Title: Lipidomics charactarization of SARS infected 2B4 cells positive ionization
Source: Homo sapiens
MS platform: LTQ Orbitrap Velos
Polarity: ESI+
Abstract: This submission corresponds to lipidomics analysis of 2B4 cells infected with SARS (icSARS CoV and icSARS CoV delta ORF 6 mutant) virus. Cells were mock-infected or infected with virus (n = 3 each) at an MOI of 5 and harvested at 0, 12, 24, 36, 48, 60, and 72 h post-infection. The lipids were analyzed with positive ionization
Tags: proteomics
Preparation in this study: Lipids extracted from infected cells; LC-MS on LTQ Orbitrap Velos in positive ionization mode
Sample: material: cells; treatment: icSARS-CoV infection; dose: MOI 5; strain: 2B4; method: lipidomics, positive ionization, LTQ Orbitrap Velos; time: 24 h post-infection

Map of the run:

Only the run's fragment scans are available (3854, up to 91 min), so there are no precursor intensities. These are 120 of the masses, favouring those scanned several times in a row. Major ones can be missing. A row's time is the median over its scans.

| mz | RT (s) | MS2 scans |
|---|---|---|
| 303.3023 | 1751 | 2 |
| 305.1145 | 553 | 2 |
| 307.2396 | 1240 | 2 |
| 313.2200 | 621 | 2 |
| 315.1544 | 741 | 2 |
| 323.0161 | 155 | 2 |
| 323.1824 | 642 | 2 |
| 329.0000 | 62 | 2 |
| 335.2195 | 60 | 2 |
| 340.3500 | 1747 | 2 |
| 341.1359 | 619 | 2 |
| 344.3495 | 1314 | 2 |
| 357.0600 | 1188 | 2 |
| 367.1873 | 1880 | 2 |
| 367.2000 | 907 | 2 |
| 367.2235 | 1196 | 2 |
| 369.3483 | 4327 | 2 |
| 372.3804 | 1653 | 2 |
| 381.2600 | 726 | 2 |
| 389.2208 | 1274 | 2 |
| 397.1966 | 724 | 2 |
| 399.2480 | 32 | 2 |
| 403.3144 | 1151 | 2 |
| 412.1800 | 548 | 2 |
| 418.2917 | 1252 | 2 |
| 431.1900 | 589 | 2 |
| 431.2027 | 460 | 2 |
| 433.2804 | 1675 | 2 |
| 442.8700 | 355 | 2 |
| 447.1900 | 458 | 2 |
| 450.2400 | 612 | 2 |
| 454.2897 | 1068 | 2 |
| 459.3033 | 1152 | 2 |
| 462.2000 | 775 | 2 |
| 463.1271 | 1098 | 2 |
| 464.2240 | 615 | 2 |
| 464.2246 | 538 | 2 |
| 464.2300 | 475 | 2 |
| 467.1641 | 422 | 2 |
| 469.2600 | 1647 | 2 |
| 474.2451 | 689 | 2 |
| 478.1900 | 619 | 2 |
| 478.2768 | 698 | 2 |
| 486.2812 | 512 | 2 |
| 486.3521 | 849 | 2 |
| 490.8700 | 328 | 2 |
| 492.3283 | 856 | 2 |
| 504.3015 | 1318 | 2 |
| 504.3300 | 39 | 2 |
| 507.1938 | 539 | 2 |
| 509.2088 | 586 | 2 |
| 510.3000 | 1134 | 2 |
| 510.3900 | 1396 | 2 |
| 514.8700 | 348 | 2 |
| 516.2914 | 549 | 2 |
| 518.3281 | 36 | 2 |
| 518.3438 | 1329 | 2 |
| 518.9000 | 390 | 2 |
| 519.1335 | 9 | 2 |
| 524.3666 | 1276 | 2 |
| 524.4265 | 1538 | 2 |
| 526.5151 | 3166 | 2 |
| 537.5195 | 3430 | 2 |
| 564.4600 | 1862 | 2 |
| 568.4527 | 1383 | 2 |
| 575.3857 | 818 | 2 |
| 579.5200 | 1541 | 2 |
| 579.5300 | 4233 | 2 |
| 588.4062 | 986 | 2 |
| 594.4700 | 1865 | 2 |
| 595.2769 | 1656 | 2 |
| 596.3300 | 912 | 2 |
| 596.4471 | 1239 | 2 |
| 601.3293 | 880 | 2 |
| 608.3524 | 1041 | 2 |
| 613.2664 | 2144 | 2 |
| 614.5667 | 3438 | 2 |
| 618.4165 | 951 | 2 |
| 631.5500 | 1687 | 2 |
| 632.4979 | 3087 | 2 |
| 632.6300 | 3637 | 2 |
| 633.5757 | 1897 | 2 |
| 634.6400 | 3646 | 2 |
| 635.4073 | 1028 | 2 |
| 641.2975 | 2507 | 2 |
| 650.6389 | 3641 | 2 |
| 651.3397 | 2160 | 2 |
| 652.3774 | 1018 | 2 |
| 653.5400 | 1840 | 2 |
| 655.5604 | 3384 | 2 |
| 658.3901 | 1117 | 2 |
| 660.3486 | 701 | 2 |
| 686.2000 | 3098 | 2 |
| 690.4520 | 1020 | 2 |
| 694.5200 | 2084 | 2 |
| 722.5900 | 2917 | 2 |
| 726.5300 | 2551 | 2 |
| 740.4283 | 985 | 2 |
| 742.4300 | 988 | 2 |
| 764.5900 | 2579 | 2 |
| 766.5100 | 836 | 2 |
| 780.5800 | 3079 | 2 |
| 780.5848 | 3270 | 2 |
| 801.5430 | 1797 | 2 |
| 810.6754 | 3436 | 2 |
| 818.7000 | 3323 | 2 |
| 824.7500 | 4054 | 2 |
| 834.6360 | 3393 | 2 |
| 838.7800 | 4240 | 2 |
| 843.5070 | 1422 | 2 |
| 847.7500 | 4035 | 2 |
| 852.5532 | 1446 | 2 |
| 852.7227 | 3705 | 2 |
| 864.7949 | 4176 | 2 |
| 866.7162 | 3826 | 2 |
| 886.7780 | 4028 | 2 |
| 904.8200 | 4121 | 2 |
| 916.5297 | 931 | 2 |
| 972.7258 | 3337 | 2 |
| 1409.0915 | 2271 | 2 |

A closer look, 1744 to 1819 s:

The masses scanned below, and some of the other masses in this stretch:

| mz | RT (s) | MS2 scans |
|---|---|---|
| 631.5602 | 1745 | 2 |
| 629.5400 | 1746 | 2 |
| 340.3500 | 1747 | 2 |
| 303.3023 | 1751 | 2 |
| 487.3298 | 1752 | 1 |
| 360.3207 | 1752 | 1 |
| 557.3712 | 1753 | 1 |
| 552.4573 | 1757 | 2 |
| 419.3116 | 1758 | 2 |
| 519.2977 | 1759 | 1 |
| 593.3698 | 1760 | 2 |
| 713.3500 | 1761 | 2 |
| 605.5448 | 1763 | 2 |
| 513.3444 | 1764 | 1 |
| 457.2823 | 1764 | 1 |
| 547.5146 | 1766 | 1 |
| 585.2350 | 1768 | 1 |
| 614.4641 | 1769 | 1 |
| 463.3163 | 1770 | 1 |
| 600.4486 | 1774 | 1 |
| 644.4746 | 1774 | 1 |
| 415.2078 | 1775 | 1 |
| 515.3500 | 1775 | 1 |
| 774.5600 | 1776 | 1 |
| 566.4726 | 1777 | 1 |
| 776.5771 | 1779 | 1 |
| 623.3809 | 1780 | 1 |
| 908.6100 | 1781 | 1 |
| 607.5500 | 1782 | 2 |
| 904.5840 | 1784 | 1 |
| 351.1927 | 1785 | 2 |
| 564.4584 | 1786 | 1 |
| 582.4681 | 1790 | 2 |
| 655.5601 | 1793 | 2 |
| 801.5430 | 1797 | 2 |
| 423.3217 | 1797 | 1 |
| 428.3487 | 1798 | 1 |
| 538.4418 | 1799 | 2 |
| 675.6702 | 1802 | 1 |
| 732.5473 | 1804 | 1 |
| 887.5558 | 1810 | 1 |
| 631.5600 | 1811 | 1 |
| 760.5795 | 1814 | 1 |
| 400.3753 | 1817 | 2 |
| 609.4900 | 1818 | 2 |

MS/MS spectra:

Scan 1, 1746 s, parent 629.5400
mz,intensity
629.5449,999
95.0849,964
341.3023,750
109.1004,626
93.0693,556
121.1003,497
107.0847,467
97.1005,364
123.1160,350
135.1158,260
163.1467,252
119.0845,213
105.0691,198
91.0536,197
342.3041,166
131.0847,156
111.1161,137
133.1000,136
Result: Formula candidates: C36H73N2O6+, score 0.57. Assuming C36H73N2O6+: peaks explained: 341.3023 C21H41O3+, 163.1467 C12H19+, 135.1158 C10H15+, 133.1000 C10H13+, 131.0847 C10H11+, 123.1160 C9H15+, 121.1003 C9H13+, 119.0845 C9H11+, 111.1161 C8H15+, 109.1004 C8H13+, 107.0847 C8H11+, 105.0691 C8H9+, 97.1005 C7H13+, 95.0849 C7H11+, 93.0693 C7H9+, 91.0536 C7H7+. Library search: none.

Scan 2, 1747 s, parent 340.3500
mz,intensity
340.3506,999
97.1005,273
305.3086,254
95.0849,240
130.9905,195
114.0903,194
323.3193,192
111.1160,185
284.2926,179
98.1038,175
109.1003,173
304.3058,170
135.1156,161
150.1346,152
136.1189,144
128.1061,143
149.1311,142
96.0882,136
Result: Fragments with one fitting formula: 135.1156 C10H15+, 128.1061 C7H14NO+, 114.0903 C6H12NO+, 111.1160 C8H15+, 109.1003 C8H13+, 97.1005 C7H13+, 95.0849 C7H11+. Formula: undetermined. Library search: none.

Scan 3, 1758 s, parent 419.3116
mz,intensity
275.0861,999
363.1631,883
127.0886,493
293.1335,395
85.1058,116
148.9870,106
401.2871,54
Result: Ion formula C26H43O4+; adduct and structure open. This scan alone may not settle the call. Much of the strong signal is not assigned to this ion.

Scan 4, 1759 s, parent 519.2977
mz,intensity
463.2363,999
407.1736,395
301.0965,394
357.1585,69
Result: Mass differences fit C4H8 to 463.2363. Formula candidates: C33H44O3P+, score 0.37. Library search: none.

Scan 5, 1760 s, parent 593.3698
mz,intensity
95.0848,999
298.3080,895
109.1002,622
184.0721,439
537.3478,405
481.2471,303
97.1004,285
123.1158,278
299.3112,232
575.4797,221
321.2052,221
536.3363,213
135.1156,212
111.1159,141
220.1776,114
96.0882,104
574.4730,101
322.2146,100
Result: Fragments with one fitting formula: 135.1156 C10H15+, 123.1158 C9H15+, 111.1159 C8H15+, 109.1002 C8H13+, 97.1004 C7H13+, 95.0848 C7H11+. Formula: undetermined. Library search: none.

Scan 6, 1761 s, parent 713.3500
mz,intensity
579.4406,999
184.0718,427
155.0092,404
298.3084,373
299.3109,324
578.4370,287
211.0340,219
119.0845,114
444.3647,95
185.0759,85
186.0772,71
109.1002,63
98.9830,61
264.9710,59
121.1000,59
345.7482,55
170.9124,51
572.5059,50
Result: Fragments with one fitting formula: 121.1000 C9H13+, 119.0845 C9H11+, 109.1002 C8H13+. Formula: undetermined. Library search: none.

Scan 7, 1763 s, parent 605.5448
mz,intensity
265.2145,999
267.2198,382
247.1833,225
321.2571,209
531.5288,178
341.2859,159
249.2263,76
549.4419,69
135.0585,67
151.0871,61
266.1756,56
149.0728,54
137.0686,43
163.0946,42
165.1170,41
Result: Ion formula C39H73O4+; adduct and structure open. This scan alone may not settle the call.

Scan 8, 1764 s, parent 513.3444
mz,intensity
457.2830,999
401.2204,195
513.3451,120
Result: Ion formula probably C32H50O3P+. Estimated probability 0.72.
Possible structures for C32H49O3P [M+H]+ (probability):
  CC(C)COp1oc2c(C(C)(C)C)cc(C(C)(C)C)cc2c2cc(C(C)(C)C)cc(C(C)(C)C)c2o1: 0.12
  CCCCOp1oc2c(C(C)(C)C)cc(C(C)(C)C)cc2c2cc(C(C)(C)C)cc(C(C)(C)C)c2o1 (in silico): 0.08
  CC(C)COp1oc2c(CC(C)C)cc(CC(C)C)cc2c2cc(CC(C)C)cc(CC(C)C)c2o1: 0.04
  other: 0.76
Annotated peaks:
  401.2204 C24H34O3P+ loss of C8H16
  457.2830 C28H42O3P+ loss of C4H8
  513.3451 C32H50O3P+ (precursor)

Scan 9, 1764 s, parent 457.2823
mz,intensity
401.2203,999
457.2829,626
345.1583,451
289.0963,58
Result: Likely formula C28H41O3P ([M+H]+, ion C28H42O3P+). Estimated probability 0.71.
Possible structures for C28H41O3P [M+H]+ (probability):
  CC(C)(C)c1cc(C(C)(C)C)c2op(O)oc3c(C(C)(C)C)cc(C(C)(C)C)cc3c2c1: 0.27
  other: 0.73
Annotated peaks:
  289.0963 C16H18O3P+ loss of C12H24
  345.1583 C20H26O3P+ loss of C8H16
  401.2203 C24H34O3P+ loss of C4H8
  457.2829 C28H42O3P+ (precursor)

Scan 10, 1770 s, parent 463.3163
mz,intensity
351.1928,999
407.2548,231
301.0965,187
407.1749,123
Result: Mass differences fit C4H8 to 407.2548. Formula candidates: C31H43O3+, score 0.43. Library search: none.

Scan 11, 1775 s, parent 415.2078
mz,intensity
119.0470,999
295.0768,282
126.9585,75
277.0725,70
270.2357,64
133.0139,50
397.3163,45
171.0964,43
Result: Ion formula probably C24H31O6+. This scan alone may not settle the call. Much of the strong signal is not assigned to this ion.

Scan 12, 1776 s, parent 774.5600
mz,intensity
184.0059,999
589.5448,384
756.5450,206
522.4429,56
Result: Likely the lipid PS O-36:2 (C42H80NO9P, [M+H]+). Estimated probability 0.74.
Annotated peaks:
  756.5450 C42H79NO8P+ loss of H2O

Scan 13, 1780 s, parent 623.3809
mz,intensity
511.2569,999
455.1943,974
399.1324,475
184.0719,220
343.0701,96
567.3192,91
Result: Formula candidates: C38H56O5P+, score 0.40. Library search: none.

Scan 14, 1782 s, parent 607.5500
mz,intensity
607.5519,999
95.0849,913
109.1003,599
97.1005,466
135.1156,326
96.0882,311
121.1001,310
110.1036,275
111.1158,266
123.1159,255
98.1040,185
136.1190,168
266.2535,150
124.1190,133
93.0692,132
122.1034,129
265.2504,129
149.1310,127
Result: Fragments with one fitting formula: 149.1310 C11H17+, 135.1156 C10H15+, 123.1159 C9H15+, 121.1001 C9H13+, 111.1158 C8H15+, 109.1003 C8H13+, 97.1005 C7H13+, 95.0849 C7H11+, 93.0692 C7H9+. Formula: undetermined. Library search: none.

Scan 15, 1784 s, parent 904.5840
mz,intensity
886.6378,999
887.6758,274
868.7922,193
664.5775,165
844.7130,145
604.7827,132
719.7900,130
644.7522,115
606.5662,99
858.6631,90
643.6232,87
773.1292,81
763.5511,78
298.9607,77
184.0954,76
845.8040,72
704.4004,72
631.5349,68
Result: Ion formula probably C47H87NO13P+. Much of the strong signal is not assigned to this ion.

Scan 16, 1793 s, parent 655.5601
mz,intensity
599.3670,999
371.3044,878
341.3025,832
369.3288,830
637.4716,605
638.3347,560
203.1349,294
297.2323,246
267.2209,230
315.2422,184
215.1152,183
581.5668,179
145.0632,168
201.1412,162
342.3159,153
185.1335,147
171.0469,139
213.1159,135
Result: Ion formula C43H75O4+; adduct and structure open. This scan alone may not settle the call. Much of the strong signal is not assigned to this ion.

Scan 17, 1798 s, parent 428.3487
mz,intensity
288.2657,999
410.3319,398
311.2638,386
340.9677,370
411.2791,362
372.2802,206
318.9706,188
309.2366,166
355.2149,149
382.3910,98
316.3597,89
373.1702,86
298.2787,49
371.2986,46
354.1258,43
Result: Ion formula probably C28H46NO2+.

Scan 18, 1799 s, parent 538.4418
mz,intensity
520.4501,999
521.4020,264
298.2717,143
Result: Ion formula probably C32H60NO5+. This scan alone may not settle the call. Much of the strong signal is not assigned to this ion.

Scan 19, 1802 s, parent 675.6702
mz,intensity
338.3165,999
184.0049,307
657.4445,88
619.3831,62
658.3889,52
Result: Ion formula probably C44H87N2O2+. This scan alone may not settle the call. Estimated probability 0.72.

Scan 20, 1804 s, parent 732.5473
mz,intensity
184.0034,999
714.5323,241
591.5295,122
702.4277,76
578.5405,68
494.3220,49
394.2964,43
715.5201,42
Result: Ion formula probably C40H79NO8P+. This scan alone may not settle the call.

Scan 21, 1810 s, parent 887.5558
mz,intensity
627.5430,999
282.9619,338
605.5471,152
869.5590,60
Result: A weak lead: PI 38:4, C47H83O13P, [M+H]+. This scan alone may not settle the call. Estimated probability 0.69.
Annotated peaks:
  605.5471 C39H73O4+

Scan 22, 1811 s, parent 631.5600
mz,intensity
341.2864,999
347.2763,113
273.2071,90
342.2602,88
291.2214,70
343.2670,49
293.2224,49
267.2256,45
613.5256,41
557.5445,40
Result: Ion formula C41H75O4+; adduct and structure open. This scan alone may not settle the call.

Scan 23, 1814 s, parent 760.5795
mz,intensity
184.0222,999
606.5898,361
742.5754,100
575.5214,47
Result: Ion formula probably C42H83NO8P+. This scan alone may not settle the call. Estimated probability 0.68.
Annotated peaks:
  184.0222 C7H6NO5+

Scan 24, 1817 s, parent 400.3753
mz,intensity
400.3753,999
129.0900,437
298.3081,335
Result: Ion formula probably C24H50NO3+. Estimated probability 0.74.
Annotated peaks:
  129.0900 C7H13O2+
  298.3081 C19H40NO+ loss of C5H10O2
  400.3753 C24H50NO3+ (precursor)

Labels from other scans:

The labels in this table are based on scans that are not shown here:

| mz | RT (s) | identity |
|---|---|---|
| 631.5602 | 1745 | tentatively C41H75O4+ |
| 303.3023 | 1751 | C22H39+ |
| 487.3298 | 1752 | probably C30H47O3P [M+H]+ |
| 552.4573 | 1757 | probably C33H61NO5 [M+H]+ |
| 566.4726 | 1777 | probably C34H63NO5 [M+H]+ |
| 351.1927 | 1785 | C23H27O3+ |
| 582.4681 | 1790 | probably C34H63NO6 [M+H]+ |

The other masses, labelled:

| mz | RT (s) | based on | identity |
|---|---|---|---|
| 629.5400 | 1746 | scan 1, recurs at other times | unknown (perhaps background, or a peak's tail) |
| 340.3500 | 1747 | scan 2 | unknown |
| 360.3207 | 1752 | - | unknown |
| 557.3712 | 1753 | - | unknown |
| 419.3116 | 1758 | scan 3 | probably C26H43O4+ (the spectrum may be mixed) |
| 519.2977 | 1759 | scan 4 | unknown |
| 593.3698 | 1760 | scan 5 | unknown |
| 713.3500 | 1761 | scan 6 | unknown |
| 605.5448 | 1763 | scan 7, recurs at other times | probably C39H73O4+ (perhaps background, or a peak's tail) |
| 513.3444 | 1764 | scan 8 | tentatively C32H50O3P+ |
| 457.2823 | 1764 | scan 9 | probably C28H41O3P [M+H]+ |
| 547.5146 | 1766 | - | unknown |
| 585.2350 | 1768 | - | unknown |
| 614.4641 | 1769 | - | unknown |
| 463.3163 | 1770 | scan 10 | unknown |
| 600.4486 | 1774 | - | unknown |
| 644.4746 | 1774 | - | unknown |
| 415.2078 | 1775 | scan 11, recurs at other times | tentatively C24H31O6+ (the spectrum may be mixed) (perhaps background, or a peak's tail) |
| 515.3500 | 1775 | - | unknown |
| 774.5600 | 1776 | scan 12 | likely PS O-36:2, C42H80NO9P [M+H]+ |
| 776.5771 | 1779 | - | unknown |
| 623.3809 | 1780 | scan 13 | unknown |
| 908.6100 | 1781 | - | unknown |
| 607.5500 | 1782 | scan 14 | unknown |
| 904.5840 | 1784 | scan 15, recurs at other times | tentatively C47H87NO13P+ (the spectrum may be mixed) (perhaps background, or a peak's tail) |
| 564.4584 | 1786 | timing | probably [M+H-H2O]+ of the molecule that gives 582.4681 (C34H63NO6) |
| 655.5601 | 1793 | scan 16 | probably C43H75O4+ (the spectrum may be mixed) |
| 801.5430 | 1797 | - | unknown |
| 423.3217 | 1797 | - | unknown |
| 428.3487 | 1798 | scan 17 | tentatively C28H46NO2+ |
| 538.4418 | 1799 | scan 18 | tentatively C32H60NO5+ (the spectrum may be mixed) |
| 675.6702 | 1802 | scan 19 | tentatively C44H87N2O2+ |
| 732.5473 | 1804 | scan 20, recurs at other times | tentatively C40H79NO8P+ (perhaps background, or a peak's tail) |
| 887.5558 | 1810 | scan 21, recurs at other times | tentatively PI 38:4, C47H83O13P [M+H]+ (perhaps background, or a peak's tail) |
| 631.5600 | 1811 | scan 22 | probably C41H75O4+ |
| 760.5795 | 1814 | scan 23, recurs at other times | tentatively C42H83NO8P+ (perhaps background, or a peak's tail) |
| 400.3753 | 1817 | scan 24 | tentatively C24H50NO3+ |
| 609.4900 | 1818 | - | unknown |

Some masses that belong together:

- At 1790 s, 2 masses probably come from one molecule, C34H63NO6: 582.4681 [M+H]+ and 564.4584 [M+H-H2O]+.